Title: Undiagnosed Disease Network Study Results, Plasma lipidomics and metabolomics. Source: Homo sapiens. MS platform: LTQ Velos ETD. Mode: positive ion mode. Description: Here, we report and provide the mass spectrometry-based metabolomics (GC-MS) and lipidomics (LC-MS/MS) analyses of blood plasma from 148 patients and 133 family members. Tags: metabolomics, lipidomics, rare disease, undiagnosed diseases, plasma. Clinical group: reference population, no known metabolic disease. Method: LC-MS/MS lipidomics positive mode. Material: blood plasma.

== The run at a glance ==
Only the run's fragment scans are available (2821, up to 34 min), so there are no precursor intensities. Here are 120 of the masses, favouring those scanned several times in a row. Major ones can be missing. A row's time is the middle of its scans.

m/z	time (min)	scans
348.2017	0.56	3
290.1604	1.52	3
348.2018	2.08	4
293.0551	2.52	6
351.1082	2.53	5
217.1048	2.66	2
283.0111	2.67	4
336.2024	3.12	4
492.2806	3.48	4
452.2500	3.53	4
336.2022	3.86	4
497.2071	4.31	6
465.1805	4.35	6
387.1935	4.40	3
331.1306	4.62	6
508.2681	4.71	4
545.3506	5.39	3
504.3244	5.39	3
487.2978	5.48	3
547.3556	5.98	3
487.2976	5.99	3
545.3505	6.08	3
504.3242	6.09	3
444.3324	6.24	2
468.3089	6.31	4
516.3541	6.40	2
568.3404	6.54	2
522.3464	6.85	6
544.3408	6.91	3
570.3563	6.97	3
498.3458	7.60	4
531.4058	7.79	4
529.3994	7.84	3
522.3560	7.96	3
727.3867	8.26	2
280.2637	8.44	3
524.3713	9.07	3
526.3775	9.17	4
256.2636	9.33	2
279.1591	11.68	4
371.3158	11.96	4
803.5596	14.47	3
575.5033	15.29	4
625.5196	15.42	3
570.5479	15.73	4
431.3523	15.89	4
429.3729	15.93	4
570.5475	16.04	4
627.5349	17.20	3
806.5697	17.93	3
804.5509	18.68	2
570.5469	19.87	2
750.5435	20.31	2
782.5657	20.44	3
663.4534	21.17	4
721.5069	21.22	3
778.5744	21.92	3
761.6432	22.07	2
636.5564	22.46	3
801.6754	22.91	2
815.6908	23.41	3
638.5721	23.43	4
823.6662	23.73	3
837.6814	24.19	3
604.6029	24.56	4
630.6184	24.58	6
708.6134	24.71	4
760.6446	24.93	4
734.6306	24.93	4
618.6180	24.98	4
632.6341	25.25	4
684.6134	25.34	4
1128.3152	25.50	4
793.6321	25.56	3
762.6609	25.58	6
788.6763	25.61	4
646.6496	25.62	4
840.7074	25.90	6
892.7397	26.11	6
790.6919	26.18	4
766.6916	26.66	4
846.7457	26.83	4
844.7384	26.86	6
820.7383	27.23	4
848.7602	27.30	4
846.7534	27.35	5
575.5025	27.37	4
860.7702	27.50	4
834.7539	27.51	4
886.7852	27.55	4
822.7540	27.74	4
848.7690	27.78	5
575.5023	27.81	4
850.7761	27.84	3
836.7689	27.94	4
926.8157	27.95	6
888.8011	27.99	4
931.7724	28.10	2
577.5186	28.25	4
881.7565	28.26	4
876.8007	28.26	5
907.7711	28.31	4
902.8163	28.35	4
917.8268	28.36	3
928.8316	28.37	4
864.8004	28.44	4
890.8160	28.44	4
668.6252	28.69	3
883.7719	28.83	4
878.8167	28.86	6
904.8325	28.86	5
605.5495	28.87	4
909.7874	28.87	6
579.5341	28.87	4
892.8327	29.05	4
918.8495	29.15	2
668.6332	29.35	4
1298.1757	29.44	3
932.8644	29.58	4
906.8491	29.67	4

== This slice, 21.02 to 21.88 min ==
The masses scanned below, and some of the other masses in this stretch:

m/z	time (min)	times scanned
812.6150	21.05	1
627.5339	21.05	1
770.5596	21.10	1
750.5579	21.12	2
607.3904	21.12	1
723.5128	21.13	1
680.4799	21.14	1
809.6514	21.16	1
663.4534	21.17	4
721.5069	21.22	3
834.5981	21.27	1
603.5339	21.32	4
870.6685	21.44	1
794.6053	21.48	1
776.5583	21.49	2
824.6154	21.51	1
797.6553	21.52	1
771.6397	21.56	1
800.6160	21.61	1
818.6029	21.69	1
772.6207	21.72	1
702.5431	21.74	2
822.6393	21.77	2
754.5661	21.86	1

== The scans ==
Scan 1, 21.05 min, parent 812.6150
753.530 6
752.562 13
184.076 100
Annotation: C46H87NO8P+; most likely C46H86NO8P as [M+H]+. No structure assigned. Estimated probability 0.95. Class: Glycerophospholipids.
Peak assignments: 752.562: C43H79NO7P+ (C3H8O lost); 184.076: C12H10NO+

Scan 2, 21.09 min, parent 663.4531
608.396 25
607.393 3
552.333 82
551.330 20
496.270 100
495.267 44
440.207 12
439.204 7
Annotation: [M+H]+ of C42H63O4P, probably Tris(2,4-di-tert-butylphenyl)phosphate, CC(C)(C)c1ccc(OP(=O)(Oc2ccc(C(C)(C)C)cc2C(C)(C)C)Oc2ccc(C(C)(C)C)cc2C(C)(C)C)c(C(C)(C)C)c1.

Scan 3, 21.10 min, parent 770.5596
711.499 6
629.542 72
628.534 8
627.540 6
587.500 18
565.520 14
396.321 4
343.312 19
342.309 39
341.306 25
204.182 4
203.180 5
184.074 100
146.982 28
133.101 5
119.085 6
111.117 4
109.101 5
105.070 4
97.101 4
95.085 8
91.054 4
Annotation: Mass differences fit C2H8NO4P to 629.542. Low-mass fragments fit 119.085 C9H11+, 109.101 C8H13+, 95.085 C7H11+. No confident formula. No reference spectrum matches.

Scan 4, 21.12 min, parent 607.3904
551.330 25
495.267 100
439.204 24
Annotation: C38H56O4P+; most likely C38H55O4P as [M+H]+. No structure assigned. Estimated probability 0.88. Class: Organic phosphoric acids and derivatives.
Possible structures for C38H55O4P [M+H]+ (probability): 0.16 CC(C)(C)c1ccc(OP(=O)(Oc2ccc(C(C)(C)C)cc2C(C)(C)C)Oc2ccc(C(C)(C)C)cc2C(C)(C)C)cc1 (in silico); 0.04 (2-tert-butylphenyl) bis(2,4-ditert-butylphenyl) phosphate, CC(C)(C)c1ccc(OP(=O)(Oc2ccccc2C(C)(C)C)Oc2ccc(C(C)(C)C)cc2C(C)(C)C)c(C(C)(C)C)c1; 0.80 other
Peak assignments: 551.330: C34H48O4P+ (C4H8 lost); 495.267: C30H40O4P+; 439.204: C26H32O4P+

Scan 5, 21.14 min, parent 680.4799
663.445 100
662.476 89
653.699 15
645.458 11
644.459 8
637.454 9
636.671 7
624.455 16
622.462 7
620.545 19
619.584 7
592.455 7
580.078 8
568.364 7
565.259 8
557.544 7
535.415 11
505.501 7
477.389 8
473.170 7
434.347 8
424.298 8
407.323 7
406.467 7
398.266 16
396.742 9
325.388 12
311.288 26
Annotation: Comes out with scan 2, and together they fit one molecule, C42H63O4P, as [M+H]+ there and [M+NH4]+ here. So this ion is probably C42H67NO4P+.

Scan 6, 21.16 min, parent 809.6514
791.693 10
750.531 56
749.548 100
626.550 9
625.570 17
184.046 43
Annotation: Best ion formula, uncertain: C47H90N2O6P+. A better scan would help confirm this. Much of the strong signal is not assigned to this ion.

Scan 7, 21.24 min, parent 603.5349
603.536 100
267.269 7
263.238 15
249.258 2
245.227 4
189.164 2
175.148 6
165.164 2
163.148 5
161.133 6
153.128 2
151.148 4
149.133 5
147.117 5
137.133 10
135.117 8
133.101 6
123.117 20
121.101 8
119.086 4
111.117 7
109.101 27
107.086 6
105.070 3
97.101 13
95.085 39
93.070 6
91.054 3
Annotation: C39H71O4+; most likely C39H72O5 as [M+H-H2O]+. No structure assigned. Estimated probability 0.92. Class: Glycerolipids.
Peak assignments: 603.536: C39H71O4+ precursor; 267.269: C18H35O+; 263.238: C18H31O+; 249.258: C18H33+; 245.227: C18H29+; 189.164: C14H21+; 175.148: C13H19+; 165.164: C12H21+; 163.148: C12H19+; 161.133: C12H17+; 153.128: C10H17O+; 151.148: C11H19+; 149.133: C11H17+; 147.117: C11H15+; 137.133: C10H17+; 135.117: C10H15+; 133.101: C10H13+; 123.117: C9H15+; 121.101: C9H13+; 119.086: C9H11+; 111.117: C8H15+; 109.101: C8H13+; 107.086: C8H11+; 105.070: C8H9+; 97.101: C7H13+; 95.085: C7H11+; 93.070: C7H9+; 91.054: C7H7+

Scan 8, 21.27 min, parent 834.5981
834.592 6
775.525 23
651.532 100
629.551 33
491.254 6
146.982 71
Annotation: Best ion formula, uncertain: C46H86NNaO8P+. Estimated probability 0.59. Class: Glycerophospholipids.
Peak assignments: 834.592: C46H86NNaO8P+ precursor; 775.525: C43H77NaO8P+ (C3H9N lost); 491.254: C25H41NaO6P+; 146.982: C2H5NaO4P+

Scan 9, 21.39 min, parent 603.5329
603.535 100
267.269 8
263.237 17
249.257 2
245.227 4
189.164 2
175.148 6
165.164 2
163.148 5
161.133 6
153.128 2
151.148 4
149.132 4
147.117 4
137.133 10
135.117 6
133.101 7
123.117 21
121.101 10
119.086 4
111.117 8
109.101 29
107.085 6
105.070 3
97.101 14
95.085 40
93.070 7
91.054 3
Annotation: C39H71O4+; most likely C39H72O5 as [M+H-H2O]+. No structure assigned. Estimated probability 0.92. Class: Glycerolipids.
Peak assignments: 603.535: C39H71O4+ precursor; 267.269: C18H35O+; 263.237: C18H31O+; 249.257: C18H33+; 245.227: C18H29+; 189.164: C14H21+; 175.148: C13H19+; 165.164: C12H21+; 163.148: C12H19+; 161.133: C12H17+; 153.128: C10H17O+; 151.148: C11H19+; 149.132: C11H17+; 147.117: C11H15+; 137.133: C10H17+; 135.117: C10H15+; 133.101: C10H13+; 123.117: C9H15+; 121.101: C9H13+; 119.086: C9H11+; 111.117: C8H15+; 109.101: C8H13+; 107.085: C8H11+; 105.070: C8H9+; 97.101: C7H13+; 95.085: C7H11+; 93.070: C7H9+; 91.054: C7H7+

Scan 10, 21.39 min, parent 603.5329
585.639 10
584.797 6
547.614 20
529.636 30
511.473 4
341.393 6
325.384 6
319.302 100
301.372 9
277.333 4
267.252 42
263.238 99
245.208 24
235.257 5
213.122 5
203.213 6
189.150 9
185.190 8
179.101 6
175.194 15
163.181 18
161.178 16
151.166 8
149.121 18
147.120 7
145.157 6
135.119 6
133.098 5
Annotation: Best ion formula, uncertain: C39H71O4+.

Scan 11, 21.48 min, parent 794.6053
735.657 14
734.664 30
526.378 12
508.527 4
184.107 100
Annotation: Best ion formula, uncertain: C46H85NO7P+. A better scan would help confirm this. Much of the strong signal is not assigned to this ion.

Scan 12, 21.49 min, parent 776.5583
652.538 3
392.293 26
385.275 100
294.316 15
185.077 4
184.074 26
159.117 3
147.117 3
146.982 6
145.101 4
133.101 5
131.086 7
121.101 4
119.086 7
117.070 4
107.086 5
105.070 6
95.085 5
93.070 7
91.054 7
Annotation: The ion is C45H79NO7P+. Estimated probability 1.00. Class: Glycerophospholipids.
Peak assignments: 392.293: C20H43NO4P+; 385.275: C25H37O3+; 294.316: C20H40N+; 184.074: C5H15NO4P+; 145.101: C11H13+; 133.101: C10H13+; 131.086: C10H11+; 119.086: C9H11+; 117.070: C9H9+; 107.086: C8H11+; 105.070: C8H9+; 95.085: C7H11+; 93.070: C7H9+; 91.054: C7H7+

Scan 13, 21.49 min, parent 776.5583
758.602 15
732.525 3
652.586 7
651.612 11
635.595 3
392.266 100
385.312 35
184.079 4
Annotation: Best ion formula, uncertain: C45H79NO7P+. A better scan would help confirm this.

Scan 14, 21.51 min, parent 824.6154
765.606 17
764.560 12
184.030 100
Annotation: Best ion formula, uncertain: C47H87NO8P+.

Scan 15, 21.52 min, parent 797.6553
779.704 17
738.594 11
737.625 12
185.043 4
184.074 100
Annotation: Best ion formula, uncertain: C46H90N2O6P+. A better scan would help confirm this. Estimated probability 0.71.
Peak assignments: 738.594: C44H83O6P+•; 184.074: C5H15NO4P+

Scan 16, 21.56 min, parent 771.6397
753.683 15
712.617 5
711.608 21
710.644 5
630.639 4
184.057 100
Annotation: Best ion formula, uncertain: C44H88N2O6P+. A better scan would help confirm this. Much of the strong signal is not assigned to this ion.

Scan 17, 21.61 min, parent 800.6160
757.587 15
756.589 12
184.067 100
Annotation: Best ion formula, uncertain: C45H87NO8P+. A better scan would help confirm this. Much of the strong signal is not assigned to this ion.

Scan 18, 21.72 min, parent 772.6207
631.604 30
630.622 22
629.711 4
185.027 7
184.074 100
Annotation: Best ion formula, uncertain: C44H87NO7P+. Estimated probability 0.81. Class: Glycerophospholipids.
Peak assignments: 631.604: C42H79O3+; 184.074: C5H15NO4P+

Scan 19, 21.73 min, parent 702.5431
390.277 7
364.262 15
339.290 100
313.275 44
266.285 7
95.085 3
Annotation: The ion is C39H77NO7P+. Estimated probability 0.99.
Peak assignments: 390.277: C20H41NO4P+; 364.262: C18H39NO4P+; 339.290: C21H39O3+; 313.275: C19H37O3+; 266.285: C18H36N+

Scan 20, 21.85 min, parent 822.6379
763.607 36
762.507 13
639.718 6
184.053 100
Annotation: A weak lead: PC 40:3, C48H90NO8P, [M+H-H2O]+. Estimated probability 0.59.

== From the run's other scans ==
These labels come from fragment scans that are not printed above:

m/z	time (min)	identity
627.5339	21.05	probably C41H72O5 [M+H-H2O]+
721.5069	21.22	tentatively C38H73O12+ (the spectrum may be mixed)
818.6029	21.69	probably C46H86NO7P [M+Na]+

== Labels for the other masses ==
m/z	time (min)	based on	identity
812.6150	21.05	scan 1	probably C46H86NO8P [M+H]+
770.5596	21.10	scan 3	unlabelled
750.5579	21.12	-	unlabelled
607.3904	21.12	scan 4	probably C38H55O4P [M+H]+
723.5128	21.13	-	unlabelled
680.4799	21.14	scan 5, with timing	probably [M+NH4]+ of the molecule that gives 663.4534 (likely Tris(2,4-di-tert-butylphenyl)phosphate), usually a lab contaminant
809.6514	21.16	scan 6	tentatively C47H90N2O6P+ (the spectrum may be mixed)
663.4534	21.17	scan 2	likely Tris(2,4-di-tert-butylphenyl)phosphate, C42H63O4P [M+H]+, usually a lab contaminant
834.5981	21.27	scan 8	tentatively C46H86NNaO8P+
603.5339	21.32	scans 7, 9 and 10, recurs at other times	probably C39H72O5 [M+H-H2O]+ (perhaps background, or a peak's tail)
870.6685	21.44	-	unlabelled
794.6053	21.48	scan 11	tentatively C46H85NO7P+ (the spectrum may be mixed)
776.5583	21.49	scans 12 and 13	C45H79NO7P+
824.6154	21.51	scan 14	tentatively C47H87NO8P+
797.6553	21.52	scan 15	tentatively C46H90N2O6P+
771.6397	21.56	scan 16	tentatively C44H88N2O6P+ (the spectrum may be mixed)
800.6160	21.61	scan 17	tentatively C45H87NO8P+ (the spectrum may be mixed)
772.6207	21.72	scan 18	tentatively C44H87NO7P+
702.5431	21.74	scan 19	C39H77NO7P+
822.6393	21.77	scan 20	tentatively PC 40:3, C48H90NO8P [M+H-H2O]+
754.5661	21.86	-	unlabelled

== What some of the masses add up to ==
- At 21.17 min, 2 masses probably come from one molecule, likely Tris(2,4-di-tert-butylphenyl)phosphate (C42H63O4P), usually a lab contaminant: 663.4534 [M+H]+ and 680.4799 [M+NH4]+.